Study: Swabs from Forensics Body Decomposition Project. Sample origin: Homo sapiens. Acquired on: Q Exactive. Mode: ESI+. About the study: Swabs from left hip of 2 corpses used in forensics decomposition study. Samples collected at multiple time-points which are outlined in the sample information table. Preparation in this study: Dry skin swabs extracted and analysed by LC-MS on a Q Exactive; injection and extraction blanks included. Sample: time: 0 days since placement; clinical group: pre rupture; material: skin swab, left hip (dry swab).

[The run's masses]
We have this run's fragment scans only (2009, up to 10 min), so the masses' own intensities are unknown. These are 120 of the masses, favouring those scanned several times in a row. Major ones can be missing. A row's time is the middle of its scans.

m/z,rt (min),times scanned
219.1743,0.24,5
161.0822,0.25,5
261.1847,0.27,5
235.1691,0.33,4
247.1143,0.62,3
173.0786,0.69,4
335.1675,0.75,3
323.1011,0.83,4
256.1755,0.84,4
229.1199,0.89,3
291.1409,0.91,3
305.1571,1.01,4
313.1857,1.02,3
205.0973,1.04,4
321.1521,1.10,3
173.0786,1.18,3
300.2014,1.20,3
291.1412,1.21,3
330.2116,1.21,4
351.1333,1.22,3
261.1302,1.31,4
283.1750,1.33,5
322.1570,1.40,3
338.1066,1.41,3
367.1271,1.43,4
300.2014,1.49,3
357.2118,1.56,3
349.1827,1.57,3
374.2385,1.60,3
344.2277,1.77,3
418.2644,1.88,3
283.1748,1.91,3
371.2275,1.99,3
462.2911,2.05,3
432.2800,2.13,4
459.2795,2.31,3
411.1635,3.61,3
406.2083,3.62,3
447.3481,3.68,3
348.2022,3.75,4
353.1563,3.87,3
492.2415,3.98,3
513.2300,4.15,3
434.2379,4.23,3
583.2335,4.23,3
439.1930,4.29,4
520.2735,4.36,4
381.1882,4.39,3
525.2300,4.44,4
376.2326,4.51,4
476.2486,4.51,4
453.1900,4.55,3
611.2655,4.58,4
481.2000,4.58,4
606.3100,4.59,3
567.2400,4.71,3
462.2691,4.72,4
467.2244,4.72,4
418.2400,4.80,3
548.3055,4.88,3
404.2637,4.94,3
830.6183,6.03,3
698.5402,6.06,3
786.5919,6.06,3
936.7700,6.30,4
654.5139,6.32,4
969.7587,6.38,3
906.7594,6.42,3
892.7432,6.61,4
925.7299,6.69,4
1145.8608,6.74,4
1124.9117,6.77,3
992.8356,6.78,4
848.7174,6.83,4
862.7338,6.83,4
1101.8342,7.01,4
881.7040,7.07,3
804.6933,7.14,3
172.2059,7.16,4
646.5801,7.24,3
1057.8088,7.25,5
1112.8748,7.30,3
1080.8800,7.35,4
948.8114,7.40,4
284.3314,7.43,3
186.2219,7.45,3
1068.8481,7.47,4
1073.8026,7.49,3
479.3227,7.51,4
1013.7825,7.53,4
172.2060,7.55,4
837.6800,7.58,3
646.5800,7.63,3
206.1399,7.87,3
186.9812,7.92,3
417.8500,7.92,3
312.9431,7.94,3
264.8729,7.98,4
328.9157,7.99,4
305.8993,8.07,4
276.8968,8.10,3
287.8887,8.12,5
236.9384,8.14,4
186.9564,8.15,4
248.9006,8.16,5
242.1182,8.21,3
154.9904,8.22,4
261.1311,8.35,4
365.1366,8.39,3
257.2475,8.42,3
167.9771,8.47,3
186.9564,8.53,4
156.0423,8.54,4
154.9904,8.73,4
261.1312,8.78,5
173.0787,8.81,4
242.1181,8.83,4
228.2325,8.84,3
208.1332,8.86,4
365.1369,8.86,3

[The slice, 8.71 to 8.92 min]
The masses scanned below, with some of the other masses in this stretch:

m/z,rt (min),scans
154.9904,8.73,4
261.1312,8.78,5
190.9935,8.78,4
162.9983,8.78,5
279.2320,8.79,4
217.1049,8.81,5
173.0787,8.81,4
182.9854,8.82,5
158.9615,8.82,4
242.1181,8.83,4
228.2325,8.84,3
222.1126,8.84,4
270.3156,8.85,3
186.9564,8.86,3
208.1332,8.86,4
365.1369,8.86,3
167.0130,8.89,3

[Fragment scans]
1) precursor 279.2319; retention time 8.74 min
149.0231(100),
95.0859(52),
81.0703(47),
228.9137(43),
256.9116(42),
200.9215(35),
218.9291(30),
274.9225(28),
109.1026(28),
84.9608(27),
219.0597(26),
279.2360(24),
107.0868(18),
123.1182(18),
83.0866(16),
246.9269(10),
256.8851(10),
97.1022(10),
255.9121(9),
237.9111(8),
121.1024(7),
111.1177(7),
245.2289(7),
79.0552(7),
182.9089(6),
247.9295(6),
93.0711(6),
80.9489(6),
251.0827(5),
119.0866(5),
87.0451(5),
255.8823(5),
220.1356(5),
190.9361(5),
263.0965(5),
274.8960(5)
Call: Composition C18H31O2+; not identified further. This scan alone may not settle the call. Some main peaks are unassigned, so the spectrum may be mixed.

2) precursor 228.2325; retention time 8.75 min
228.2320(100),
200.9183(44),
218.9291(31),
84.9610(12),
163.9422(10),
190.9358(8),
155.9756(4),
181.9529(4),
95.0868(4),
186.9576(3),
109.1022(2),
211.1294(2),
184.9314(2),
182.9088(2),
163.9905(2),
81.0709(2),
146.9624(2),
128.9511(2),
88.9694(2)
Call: Likely inorganic or metal-containing ion. This scan alone may not settle the call.

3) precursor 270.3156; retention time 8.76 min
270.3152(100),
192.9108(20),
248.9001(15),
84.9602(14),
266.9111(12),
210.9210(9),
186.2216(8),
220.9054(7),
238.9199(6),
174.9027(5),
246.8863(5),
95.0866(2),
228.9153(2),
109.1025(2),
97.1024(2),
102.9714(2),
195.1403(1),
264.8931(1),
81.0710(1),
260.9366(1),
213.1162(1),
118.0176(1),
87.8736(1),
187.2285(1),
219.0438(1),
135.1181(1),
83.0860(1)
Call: Ion formula probably C18H40N+. The call may need more than this one scan.

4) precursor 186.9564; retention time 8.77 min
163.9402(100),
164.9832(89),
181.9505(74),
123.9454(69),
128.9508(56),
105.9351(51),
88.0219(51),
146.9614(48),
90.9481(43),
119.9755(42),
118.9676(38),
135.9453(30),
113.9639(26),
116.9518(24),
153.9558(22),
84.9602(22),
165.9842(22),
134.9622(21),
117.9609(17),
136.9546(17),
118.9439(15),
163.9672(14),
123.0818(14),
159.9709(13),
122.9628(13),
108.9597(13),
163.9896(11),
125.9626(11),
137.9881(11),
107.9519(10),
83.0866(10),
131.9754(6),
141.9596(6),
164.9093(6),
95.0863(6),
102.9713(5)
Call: Likely inorganic or metal-containing ion.

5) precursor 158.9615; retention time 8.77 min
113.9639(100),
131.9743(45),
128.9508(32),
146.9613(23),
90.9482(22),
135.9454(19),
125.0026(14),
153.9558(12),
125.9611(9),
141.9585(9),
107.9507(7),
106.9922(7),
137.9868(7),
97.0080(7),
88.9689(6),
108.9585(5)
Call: Likely salt cluster ion.

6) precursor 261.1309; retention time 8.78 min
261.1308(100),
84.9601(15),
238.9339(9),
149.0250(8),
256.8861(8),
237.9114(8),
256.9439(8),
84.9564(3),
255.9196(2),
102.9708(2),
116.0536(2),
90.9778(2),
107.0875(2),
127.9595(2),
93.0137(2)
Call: Composition C10H22NaO6+; not identified further. Another ion of the same compound would help confirm this.

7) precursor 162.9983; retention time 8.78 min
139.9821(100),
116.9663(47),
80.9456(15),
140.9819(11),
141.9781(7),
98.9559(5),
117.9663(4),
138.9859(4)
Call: Likely inorganic or metal-containing ion.

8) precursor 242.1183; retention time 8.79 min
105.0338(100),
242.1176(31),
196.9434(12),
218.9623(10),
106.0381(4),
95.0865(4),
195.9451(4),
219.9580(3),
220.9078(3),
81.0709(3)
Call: Candidate ion formulas, none certain: C15H16NO2+, score 0.29. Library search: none.

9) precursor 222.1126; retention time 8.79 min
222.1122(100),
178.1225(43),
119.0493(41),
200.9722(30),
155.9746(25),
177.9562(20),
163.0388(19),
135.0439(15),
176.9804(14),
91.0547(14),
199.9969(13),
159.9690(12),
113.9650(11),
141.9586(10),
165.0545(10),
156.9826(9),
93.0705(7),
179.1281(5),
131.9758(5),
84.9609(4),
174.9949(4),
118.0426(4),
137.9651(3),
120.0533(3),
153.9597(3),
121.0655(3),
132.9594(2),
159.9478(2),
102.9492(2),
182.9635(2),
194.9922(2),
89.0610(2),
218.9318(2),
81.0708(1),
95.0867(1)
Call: Composition C12H16NO3+; not identified further.

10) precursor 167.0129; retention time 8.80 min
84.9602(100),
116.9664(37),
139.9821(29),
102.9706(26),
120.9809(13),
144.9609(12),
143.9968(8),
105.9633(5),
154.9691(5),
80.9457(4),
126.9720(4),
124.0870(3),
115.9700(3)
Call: Likely inorganic or metal-containing ion.

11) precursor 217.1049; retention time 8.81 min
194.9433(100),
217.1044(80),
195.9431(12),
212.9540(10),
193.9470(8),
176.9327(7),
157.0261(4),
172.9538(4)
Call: Likely inorganic or metal-containing ion.

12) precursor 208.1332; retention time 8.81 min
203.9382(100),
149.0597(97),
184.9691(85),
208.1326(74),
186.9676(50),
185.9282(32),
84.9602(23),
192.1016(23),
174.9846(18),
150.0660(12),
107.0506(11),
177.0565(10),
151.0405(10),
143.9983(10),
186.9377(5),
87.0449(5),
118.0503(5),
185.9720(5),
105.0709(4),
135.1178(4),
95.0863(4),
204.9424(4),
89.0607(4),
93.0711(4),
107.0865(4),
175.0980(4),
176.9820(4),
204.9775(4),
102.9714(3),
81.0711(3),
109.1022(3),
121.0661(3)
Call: Ion formula probably C12H18NO2+. Some main peaks are unassigned, so the spectrum may be mixed.

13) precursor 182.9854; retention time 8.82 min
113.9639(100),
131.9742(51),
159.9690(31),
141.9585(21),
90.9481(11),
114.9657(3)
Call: Likely inorganic or metal-containing ion.

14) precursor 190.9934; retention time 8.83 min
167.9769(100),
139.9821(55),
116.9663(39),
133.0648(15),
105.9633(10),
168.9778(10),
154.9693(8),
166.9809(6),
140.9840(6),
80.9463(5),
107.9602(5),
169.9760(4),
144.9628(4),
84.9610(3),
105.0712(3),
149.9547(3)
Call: Likely inorganic or metal-containing ion.

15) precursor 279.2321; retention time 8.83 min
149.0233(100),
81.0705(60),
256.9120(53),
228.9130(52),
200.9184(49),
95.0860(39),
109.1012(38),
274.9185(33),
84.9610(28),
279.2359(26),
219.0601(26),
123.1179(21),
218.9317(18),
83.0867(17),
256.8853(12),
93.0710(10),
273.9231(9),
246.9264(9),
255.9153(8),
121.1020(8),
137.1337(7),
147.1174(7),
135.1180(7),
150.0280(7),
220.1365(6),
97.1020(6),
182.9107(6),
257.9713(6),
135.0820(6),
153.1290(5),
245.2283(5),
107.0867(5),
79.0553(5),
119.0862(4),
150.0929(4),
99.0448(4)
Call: Composition C18H31O2+; not identified further. This scan alone may not settle the call. Some main peaks are unassigned, so the spectrum may be mixed.

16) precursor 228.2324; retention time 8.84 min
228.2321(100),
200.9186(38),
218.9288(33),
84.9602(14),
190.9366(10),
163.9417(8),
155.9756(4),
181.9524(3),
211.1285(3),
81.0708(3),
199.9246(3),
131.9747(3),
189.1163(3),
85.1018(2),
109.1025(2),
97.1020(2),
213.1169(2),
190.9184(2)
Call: Likely inorganic or metal-containing ion.

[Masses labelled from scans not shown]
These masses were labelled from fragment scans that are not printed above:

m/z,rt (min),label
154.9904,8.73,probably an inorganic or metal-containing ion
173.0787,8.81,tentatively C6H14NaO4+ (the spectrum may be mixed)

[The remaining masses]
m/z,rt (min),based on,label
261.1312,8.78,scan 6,probably C10H22NaO6+
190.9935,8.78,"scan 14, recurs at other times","probably an inorganic or metal-containing ion (perhaps background, or a peak's tail)"
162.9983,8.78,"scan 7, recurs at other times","probably an inorganic or metal-containing ion (perhaps background, or a peak's tail)"
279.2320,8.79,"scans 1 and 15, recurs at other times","probably C18H31O2+ (the spectrum may be mixed) (perhaps background, or a peak's tail)"
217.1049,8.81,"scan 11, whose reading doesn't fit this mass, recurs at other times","unknown (perhaps background, or a peak's tail)"
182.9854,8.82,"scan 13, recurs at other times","probably an inorganic or metal-containing ion (perhaps background, or a peak's tail)"
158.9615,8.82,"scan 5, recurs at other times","probably a salt cluster ion (perhaps background, or a peak's tail)"
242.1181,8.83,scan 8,unknown
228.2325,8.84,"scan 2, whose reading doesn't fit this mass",unknown
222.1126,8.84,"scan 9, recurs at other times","probably C12H16NO3+ (perhaps background, or a peak's tail)"
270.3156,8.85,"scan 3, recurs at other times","tentatively C18H40N+ (perhaps background, or a peak's tail)"
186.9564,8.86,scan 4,probably an inorganic or metal-containing ion
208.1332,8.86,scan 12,tentatively C12H18NO2+ (the spectrum may be mixed)
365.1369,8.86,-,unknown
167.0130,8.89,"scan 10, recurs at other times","probably an inorganic or metal-containing ion (perhaps background, or a peak's tail)"